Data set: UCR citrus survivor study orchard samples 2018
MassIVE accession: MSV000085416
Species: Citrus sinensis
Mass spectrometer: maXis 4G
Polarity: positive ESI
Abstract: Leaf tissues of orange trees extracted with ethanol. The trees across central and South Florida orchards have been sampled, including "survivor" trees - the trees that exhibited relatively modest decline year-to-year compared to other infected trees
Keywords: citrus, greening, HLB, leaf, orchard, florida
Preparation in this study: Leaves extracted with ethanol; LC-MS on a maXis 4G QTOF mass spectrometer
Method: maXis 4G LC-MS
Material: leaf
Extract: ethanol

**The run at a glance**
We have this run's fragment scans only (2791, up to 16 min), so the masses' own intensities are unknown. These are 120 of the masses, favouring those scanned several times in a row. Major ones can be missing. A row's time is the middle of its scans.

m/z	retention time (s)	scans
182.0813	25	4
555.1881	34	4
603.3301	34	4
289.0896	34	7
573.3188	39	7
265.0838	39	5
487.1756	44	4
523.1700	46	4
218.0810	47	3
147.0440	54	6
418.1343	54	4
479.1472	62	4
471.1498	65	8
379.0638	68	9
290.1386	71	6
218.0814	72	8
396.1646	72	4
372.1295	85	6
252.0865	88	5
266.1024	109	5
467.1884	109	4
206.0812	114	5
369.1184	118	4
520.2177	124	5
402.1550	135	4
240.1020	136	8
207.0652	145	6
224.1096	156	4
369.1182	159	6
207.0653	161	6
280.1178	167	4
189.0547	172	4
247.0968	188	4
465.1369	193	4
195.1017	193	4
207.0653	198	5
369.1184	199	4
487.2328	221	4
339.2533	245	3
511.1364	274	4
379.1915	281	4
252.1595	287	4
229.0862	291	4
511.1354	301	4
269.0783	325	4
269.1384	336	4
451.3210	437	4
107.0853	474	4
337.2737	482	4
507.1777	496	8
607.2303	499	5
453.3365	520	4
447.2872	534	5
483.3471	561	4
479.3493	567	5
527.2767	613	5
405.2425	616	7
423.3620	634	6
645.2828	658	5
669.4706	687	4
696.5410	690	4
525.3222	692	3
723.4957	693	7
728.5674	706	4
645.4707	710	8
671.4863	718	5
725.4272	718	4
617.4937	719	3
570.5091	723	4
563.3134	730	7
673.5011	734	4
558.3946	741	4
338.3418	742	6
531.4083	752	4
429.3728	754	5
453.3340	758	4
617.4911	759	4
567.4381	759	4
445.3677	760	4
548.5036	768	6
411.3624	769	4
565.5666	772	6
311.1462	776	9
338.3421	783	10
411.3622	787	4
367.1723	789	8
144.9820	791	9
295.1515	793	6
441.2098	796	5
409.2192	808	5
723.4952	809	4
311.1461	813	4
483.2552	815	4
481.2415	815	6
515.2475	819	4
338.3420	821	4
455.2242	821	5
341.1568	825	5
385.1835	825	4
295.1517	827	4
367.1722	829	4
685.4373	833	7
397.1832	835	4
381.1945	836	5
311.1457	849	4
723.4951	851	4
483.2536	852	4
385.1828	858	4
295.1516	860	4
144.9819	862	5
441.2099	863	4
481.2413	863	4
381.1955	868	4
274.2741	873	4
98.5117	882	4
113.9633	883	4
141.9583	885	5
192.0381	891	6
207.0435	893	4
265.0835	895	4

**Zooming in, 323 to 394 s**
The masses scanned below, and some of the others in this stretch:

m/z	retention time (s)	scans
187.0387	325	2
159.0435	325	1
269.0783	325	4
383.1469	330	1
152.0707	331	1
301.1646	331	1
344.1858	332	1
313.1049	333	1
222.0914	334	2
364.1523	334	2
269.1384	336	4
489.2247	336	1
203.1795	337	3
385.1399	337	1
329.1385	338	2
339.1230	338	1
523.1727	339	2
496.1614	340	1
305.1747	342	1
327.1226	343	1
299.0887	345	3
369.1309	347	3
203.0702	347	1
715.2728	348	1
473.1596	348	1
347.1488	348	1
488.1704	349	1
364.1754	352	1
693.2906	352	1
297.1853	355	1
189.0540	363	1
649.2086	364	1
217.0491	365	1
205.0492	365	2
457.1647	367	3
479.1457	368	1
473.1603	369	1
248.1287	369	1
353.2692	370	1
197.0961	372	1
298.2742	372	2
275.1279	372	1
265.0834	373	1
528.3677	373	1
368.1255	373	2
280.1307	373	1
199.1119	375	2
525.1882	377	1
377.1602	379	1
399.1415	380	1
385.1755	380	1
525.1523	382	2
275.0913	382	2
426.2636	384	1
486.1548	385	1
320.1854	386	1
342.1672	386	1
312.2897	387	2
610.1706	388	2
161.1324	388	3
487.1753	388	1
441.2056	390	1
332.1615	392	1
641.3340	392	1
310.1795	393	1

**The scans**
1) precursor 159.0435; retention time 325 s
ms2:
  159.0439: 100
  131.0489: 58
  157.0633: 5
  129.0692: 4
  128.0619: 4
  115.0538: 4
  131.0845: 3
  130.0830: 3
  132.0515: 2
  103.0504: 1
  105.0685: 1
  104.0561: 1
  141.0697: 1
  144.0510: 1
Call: Ion formula C10H7O2+; adduct and structure open. Possibly formed in the source.

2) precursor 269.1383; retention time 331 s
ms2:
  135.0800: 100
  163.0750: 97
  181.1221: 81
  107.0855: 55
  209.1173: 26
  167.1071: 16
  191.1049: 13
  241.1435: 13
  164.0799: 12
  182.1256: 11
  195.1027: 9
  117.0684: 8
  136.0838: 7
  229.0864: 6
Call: Fragment formulas: 181.1221 C11H17O2+, 163.0750 C10H11O2+, 135.0800 C9H11O+. Ion formula C14H21O5+; adduct and structure open.

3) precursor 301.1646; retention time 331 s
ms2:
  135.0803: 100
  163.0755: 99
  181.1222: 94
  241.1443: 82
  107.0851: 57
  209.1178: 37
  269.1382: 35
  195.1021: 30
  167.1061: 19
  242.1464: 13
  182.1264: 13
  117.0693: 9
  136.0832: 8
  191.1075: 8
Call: Fragments: 163.0755 C10H11O2+, 135.0803 C9H11O+. Ion C15H25O6+, likely [M+H]+ of C15H24O6; structure open.

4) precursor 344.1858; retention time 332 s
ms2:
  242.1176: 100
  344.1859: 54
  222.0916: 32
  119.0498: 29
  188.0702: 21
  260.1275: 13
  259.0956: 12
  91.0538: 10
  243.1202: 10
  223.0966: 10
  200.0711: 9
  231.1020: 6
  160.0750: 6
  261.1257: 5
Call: Fragments: 260.1275 C15H18NO3+, 242.1176 C15H16NO2+, 188.0702 C11H10NO2+, 119.0498 C8H7O+. Ion formula C20H26NO4+; adduct and structure open. Class: Quinolines and derivatives.

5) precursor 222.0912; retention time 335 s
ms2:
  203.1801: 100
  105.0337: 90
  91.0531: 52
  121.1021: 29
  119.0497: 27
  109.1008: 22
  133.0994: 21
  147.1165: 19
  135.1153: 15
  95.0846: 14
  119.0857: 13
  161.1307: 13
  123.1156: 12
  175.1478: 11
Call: Ion formula C15H12NO+; adduct and structure open. A better scan would help confirm this.

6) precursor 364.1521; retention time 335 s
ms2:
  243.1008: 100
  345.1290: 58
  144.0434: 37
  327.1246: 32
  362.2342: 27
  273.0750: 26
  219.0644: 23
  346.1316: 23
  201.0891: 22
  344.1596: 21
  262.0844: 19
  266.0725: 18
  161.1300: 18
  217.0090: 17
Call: Assigned product ions: 243.1008 C15H15O3+, 144.0434 C9H6NO+. Best ion formula, uncertain: C20H23NNaO4+.

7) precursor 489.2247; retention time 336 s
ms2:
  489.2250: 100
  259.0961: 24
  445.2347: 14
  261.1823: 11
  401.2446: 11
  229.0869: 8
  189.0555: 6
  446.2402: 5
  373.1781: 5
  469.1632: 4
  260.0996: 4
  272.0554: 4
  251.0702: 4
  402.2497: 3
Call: Fragment formulas: 445.2347 C27H34NaO4+, 401.2446 C26H34NaO2+, 261.1823 C15H26NaO2+, 259.0961 C15H15O4+, 251.0702 C16H11O3+. Ion C28H34NaO6+, likely [M+Na]+ of C28H34O6; structure open.

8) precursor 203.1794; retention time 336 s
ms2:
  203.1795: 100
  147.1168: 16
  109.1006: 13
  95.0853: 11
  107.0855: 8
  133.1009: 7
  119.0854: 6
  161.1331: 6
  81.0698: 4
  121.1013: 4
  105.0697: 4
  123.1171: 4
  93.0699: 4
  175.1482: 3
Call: Fragments: 147.1168 C11H15+, 109.1006 C8H13+, 107.0855 C8H11+, 95.0853 C7H11+. Ion formula C15H23+; adduct and structure open.

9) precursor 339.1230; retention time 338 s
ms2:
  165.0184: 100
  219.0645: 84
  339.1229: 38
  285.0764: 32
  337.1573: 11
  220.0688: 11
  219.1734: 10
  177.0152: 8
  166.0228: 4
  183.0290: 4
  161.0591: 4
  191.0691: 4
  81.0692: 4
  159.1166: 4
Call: Fragments: 219.0645 C12H11O4+, 165.0184 C8H5O4+. Ion C20H19O5+, likely [M+H]+ of C20H18O5; structure open.
Chance of each structure for C20H18O5 [M+H]+: C=C(C)C1Cc2c(cc(O)c3c2OC(c2ccc(O)cc2)CC3=O)O1 (20%) | CC1(C)C=Cc2c(cc(O)c3c2OC(c2ccc(O)cc2)CC3=O)O1 (9%) | CC1(C)C=Cc2c(cc3c(c2O)C(=O)CC(c2ccc(O)cc2)O3)O1 (5%) | other (66%)

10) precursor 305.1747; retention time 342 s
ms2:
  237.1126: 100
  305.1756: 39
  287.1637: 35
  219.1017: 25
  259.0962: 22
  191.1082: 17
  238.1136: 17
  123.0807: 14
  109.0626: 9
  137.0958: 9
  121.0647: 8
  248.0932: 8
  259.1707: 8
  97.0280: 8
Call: Fragment formulas: 287.1637 C18H23O3+, 237.1126 C13H17O4+, 219.1017 C13H15O3+, 123.0807 C8H11O+. Ion formula C18H25O4+; adduct and structure open.

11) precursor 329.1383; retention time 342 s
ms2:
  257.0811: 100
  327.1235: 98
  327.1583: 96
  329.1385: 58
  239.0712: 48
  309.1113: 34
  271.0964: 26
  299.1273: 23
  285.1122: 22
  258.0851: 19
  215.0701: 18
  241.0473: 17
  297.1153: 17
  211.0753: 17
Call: Mass differences fit CH2O to 299.1273. Ion formula C19H21O5+; adduct and structure open. A better scan would help confirm this.

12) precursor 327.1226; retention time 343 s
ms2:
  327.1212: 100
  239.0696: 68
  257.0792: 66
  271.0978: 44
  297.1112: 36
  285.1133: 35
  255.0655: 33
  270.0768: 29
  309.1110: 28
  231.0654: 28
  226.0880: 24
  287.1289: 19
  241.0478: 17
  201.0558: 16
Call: Fragments: 297.1112 C18H17O4+, 257.0792 C15H13O4+, 255.0655 C15H11O4+, 239.0696 C15H11O3+. Ion formula C19H19O5+; adduct and structure open.
Chance of each structure for C19H18O5 [M+H]+: Moracin P, CC1(C)Oc2cc3oc(-c4cc(O)cc(O)c4)cc3cc2CC1O (19%) | Moracin O, CC(C)(O)C1Cc2cc3cc(-c4cc(O)cc(O)c4)oc3cc2O1 (8%) | other (73%)

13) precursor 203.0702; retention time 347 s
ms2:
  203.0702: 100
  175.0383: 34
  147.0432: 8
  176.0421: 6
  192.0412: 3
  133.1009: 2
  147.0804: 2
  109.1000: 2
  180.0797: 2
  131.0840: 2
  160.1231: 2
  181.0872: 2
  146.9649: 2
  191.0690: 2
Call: Mass differences fit C2H4 to 175.0383. Assigned ions: 175.0383 C10H7O3+, 147.0804 C10H11O+, 147.0432 C9H7O2+. Ion C12H11O3+, likely [M+H]+ of C12H10O3; structure open.

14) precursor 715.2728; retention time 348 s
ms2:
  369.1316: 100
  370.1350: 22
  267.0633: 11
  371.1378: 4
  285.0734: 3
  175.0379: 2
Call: Ion formula C38H44NaO12+; adduct and structure open. Class: Coumarins and derivatives.

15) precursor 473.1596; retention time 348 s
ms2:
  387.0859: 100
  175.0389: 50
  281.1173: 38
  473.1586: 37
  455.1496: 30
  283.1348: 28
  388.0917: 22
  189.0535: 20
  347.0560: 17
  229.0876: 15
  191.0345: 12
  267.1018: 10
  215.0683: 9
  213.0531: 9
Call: Mass differences fit H2O to 455.1496. Assigned ions: 455.1496 C28H23O6+, 387.0859 C23H15O6+, 281.1173 C18H17O3+, 175.0389 C10H7O3+. Ion C28H25O7+, likely [M+H]+ of C28H24O7; structure open. Class: Coumarins and derivatives.

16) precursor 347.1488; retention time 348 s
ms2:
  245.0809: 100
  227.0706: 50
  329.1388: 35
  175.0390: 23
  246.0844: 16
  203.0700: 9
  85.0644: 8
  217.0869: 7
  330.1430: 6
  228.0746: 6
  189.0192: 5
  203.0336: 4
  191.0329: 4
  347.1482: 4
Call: Fragments: 329.1388 C19H21O5+, 245.0809 C14H13O4+, 227.0706 C14H11O3+, 203.0700 C12H11O3+, 175.0390 C10H7O3+, 85.0644 C5H9O+. Ion C19H23O6+, likely [M+H]+ of C19H22O6; structure open. Class: Coumarins and derivatives.
Chance of each structure for C19H22O6 [M+H]+: CC(C)CC(=O)OC1C(O)c2c(ccc3ccc(=O)oc23)OC1(C)C (47%) | CCC(C)C(=O)OC1C(O)c2c(ccc3ccc(=O)oc23)OC1(C)C (8%) | CC(C)CC(=O)OC1c2c(ccc3ccc(=O)oc23)OC(C)(C)C1O (3%) | other (42%)

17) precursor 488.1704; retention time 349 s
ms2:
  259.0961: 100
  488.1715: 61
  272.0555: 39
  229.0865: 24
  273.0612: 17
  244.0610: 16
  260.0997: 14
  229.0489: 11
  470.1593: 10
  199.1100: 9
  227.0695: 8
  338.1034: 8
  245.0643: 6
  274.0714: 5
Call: Peaks explained: 272.0555 C14H10NO5+, 259.0961 C15H15O4+. Best ion formula, uncertain: C28H26NO7+.

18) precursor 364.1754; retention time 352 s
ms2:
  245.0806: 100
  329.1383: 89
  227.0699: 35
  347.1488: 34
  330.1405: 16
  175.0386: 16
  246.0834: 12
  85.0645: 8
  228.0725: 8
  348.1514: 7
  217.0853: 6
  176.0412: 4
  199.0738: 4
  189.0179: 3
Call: Comes out with scan 16, and the two masses fit one molecule, C19H22O6, as [M+H]+ there and [M+NH4]+ here. Mass differences fit NH3 to 347.1488, H2O + NH3 to 329.1383. Fragments: 347.1488 C19H23O6+, 329.1383 C19H21O5+, 245.0806 C14H13O4+, 175.0386 C10H7O3+. [M+NH4]+ of C19H22O6; a weak lead is CC(C)CC(=O)OC1C(O)c2c(ccc3ccc(=O)oc23)OC1(C)C or something close to it. Class: Coumarins and derivatives.
Chance of each structure for C19H22O6 [M+NH4]+: CC(C)CC(=O)OC1C(O)c2c(ccc3ccc(=O)oc23)OC1(C)C (34%) | CC(C)CC(=O)OC1c2c(ccc3ccc(=O)oc23)OC(C)(C)C1O (8%) | CCC(C)C(=O)OC1C(O)c2c(ccc3ccc(=O)oc23)OC1(C)C (6%) | CCC(C)C(=O)OC1c2c(ccc3ccc(=O)oc23)OC(C)(C)C1O (3%) | other (49%)

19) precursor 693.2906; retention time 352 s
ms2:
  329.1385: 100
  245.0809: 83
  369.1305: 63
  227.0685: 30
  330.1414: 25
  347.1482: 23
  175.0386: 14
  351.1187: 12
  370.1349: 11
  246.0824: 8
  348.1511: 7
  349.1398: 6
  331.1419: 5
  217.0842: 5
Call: Comes out with scan 18, and the two masses fit one molecule, C19H22O6, as [M+NH4]+ there and [2M+H]+ here. That would make the ion C38H45O12+.

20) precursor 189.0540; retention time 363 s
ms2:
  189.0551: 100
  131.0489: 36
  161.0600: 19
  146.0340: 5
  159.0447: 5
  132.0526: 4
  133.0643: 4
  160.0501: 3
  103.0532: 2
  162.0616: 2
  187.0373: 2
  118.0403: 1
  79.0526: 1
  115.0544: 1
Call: Peaks explained: 161.0600 C10H9O2+, 159.0447 C10H7O2+, 133.0643 C9H9O+, 131.0489 C9H7O+. Ion formula C11H9O3+; adduct and structure open.

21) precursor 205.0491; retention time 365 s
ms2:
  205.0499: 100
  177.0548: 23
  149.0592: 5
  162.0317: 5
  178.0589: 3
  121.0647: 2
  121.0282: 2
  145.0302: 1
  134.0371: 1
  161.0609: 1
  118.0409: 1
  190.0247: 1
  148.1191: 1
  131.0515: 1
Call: Peaks explained: 177.0548 C10H9O3+, 149.0592 C9H9O2+, 121.0647 C8H9O+, 121.0282 C7H5O2+. Ion C11H9O4+, likely [M+H]+ of C11H8O4; structure open.
Chance of each structure for C11H8O4 [M+H]+: COC1=CC(=O)C(=O)c2cccc(O)c21 (in silico) (13%) | 6-hydroxy-2-methoxynaphthalene-1,4-dione, COC1=CC(=O)c2cc(O)ccc2C1=O (11%) | 8-hydroxy-4-methoxynaphthalene-1,2-dione, COC1=CC(=O)C(=O)c2c(O)cccc21 (6%) | COC1=CC(=O)c2c(O)cccc2C1=O (4%) | other (66%)

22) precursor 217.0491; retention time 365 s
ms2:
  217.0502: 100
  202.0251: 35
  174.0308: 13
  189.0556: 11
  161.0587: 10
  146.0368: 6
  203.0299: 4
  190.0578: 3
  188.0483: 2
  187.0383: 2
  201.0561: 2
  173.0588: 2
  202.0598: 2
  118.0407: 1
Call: [M+H]+ of C12H8O4; a weak lead is Bergapten, COc1c2ccoc2cc2oc(=O)ccc12 or something close to it. Class: Coumarins and derivatives. A better scan would help confirm this.
Chance of each structure for C12H8O4 [M+H]+: Bergapten, COc1c2ccoc2cc2oc(=O)ccc12 (41%) | methoxsalen, COc1c2occc2cc2ccc(=O)oc12 (5%) | 4-methoxyfuro[2,3-f]chromen-7-one, COc1cc2oc(=O)ccc2c2occc12 (5%) | other (49%)

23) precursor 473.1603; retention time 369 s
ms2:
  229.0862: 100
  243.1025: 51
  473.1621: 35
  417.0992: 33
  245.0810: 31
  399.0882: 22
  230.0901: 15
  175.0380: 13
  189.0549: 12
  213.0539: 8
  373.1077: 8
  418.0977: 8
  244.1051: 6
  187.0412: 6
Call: Ion C28H25O7+, likely [M+H]+ of C28H24O7; structure open. A better scan would help confirm this.

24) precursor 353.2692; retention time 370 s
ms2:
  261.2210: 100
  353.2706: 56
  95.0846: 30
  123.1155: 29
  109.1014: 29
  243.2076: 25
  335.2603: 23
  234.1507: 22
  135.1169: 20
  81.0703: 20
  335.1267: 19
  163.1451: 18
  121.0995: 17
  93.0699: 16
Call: Fragments with one fitting formula: 135.1169 C10H15+, 109.1014 C8H13+, 93.0699 C7H9+, 81.0703 C6H9+. No confident formula. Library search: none.

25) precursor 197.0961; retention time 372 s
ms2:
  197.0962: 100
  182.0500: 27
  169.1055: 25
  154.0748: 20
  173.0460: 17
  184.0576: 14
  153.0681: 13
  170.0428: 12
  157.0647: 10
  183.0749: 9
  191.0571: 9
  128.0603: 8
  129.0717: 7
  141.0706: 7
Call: Assigned ions: 157.0647 C11H9O+, 141.0706 C11H9+. Best ion formula, uncertain: C14H13O+. Some main peaks are unassigned, so the spectrum may be mixed.

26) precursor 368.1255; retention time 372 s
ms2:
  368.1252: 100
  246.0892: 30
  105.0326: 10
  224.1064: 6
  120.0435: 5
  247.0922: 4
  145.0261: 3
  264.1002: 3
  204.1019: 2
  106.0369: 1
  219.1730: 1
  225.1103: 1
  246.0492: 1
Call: Tentative formulas, best first: C14H23N3NaO5S+ 0.09. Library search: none.

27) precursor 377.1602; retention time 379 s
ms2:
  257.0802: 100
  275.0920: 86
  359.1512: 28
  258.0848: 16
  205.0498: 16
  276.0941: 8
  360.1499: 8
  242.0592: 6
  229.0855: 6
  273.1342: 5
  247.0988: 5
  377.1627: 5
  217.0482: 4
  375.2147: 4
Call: Ion C20H25O7+, likely [M+H]+ of C20H24O7; structure open. Another ion of the same compound would help confirm this.

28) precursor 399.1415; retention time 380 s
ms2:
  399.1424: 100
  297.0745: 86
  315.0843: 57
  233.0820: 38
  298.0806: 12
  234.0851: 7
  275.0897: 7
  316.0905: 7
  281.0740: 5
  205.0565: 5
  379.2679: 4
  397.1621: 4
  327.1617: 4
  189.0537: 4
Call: Elutes with scan 27, and the two masses fit one molecule, C20H24O7, as [M+H]+ there and [M+Na]+ here. The ion is then C20H24NaO7+.

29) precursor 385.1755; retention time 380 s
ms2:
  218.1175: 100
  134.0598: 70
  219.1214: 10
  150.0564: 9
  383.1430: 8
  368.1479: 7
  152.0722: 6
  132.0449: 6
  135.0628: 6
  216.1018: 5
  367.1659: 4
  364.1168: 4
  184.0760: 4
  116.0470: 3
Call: Assigned product ions: 368.1479 C21H22NO5+, 367.1659 C21H23N2O4+, 218.1175 C13H16NO2+, 216.1018 C13H14NO2+, 134.0598 C8H8NO+, 132.0449 C8H6NO+. Ion C21H25N2O5+, likely [M+H]+ of C21H24N2O5; structure open.

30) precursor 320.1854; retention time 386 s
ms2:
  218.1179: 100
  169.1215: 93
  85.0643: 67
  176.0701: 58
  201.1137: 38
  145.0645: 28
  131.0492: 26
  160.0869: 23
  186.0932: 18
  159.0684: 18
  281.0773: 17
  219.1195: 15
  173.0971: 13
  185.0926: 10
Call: Tentative formulas, best first: C18H26NO4+ 0.81. If C18H26NO4+: peaks explained: 218.1179 C13H16NO2+, 176.0701 C10H10NO2+, 169.1215 C10H17O2+, 145.0645 C10H9O+, 131.0492 C9H7O+, 85.0643 C5H9O+. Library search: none.

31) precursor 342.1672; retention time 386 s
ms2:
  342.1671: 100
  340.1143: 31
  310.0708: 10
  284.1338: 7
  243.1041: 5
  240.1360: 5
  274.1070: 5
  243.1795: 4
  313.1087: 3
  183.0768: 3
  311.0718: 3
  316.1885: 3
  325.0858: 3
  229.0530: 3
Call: No confident formula. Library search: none.

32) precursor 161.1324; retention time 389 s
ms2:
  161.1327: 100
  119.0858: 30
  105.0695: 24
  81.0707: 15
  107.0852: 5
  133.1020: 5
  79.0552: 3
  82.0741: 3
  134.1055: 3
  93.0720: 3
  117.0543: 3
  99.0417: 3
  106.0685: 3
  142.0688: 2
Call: Mass differences fit C2H4 to 133.1020, C3H6 to 119.0858, C4H8 to 105.0695. Ion formula C12H17+; adduct and structure open. A better scan would help confirm this.

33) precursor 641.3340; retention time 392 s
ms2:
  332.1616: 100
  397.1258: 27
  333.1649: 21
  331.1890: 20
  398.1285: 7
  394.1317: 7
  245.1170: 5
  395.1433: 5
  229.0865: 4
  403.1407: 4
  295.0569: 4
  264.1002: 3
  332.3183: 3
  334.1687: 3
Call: [2M+Na]+ of C20H23NO2; best candidate, uncertain: Hortiamide, CC(C)=CCOc1ccc(CCNC(=O)c2ccccc2)cc1. Another ion of the same compound would help confirm this.

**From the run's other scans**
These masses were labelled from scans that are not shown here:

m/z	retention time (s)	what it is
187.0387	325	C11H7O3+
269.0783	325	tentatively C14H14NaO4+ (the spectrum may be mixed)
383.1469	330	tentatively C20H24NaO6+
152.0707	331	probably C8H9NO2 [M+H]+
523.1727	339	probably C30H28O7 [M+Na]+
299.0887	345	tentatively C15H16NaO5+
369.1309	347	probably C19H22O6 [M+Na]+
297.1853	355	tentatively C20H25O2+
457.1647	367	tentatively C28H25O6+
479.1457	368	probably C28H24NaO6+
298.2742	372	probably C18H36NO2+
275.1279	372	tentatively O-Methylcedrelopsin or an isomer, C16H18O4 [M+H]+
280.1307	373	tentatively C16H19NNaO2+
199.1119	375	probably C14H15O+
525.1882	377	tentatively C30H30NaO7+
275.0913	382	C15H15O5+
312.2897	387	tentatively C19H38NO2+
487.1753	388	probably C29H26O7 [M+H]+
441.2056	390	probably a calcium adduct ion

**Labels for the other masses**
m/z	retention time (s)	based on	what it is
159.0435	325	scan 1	probably C10H7O2+
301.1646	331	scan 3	probably C15H24O6 [M+H]+
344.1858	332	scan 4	C20H26NO4+
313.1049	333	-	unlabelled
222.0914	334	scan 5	probably C15H12NO+
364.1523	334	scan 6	tentatively C20H23NNaO4+
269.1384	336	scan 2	C14H21O5+
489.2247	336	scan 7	probably C28H34O6 [M+Na]+
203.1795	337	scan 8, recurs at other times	C15H23+ (perhaps background, or a peak's tail)
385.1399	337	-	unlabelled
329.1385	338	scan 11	probably C19H21O5+
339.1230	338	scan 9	probably C20H18O5 [M+H]+
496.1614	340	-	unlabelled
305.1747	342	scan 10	C18H25O4+
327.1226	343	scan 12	C19H19O5+
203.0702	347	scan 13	probably C12H10O3 [M+H]+
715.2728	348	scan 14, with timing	probably [2M+Na]+ of the molecule that gives 364.1754 (C19H22O6)
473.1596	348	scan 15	probably C28H24O7 [M+H]+
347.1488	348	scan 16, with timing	probably [M+H]+ of the molecule that gives 364.1754 (C19H22O6)
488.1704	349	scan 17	tentatively C28H26NO7+
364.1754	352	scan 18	tentatively CC(C)CC(=O)OC1C(O)c2c(ccc3ccc(=O)oc23)OC1(C)C or an isomer, C19H22O6 [M+NH4]+
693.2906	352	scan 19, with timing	probably [2M+H]+ of the molecule that gives 364.1754 (C19H22O6)
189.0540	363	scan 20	C11H9O3+
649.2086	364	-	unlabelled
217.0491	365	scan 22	tentatively Bergapten or an isomer, C12H8O4 [M+H]+
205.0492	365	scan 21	probably C11H8O4 [M+H]+
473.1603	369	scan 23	probably C28H24O7 [M+H]+
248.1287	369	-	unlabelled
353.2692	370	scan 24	unlabelled
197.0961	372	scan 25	tentatively C14H13O+ (the spectrum may be mixed)
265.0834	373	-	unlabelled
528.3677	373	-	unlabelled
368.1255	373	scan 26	unlabelled
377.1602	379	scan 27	probably C20H24O7 [M+H]+
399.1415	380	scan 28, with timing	probably [M+Na]+ of the molecule that gives 377.1602 (C20H24O7)
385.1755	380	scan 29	probably C21H24N2O5 [M+H]+
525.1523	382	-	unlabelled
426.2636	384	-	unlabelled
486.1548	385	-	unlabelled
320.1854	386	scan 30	unlabelled
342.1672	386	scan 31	unlabelled
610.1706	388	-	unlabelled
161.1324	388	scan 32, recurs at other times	probably C12H17+ (perhaps background, or a peak's tail)
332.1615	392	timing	probably [M+Na]+ of the molecule that gives 641.3340 (tentatively Hortiamide)
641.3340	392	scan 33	tentatively Hortiamide, C20H23NO2 [2M+Na]+
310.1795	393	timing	probably [M+H]+ of the molecule that gives 641.3340 (tentatively Hortiamide)

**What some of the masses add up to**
- At 352 s, 4 masses probably come from one molecule, tentatively CC(C)CC(=O)OC1C(O)c2c(ccc3ccc(=O)oc23)OC1(C)C or an isomer (C19H22O6): 364.1754 [M+NH4]+, 347.1488 [M+H]+, 693.2906 [2M+H]+ and 715.2728 [2M+Na]+.
- At 379 s, 2 masses probably come from one molecule, C20H24O7: 377.1602 [M+H]+ and 399.1415 [M+Na]+.
- At 392 s, 3 masses probably come from one molecule, tentatively Hortiamide (C20H23NO2): 641.3340 [2M+Na]+, 310.1795 [M+H]+ and 332.1615 [M+Na]+.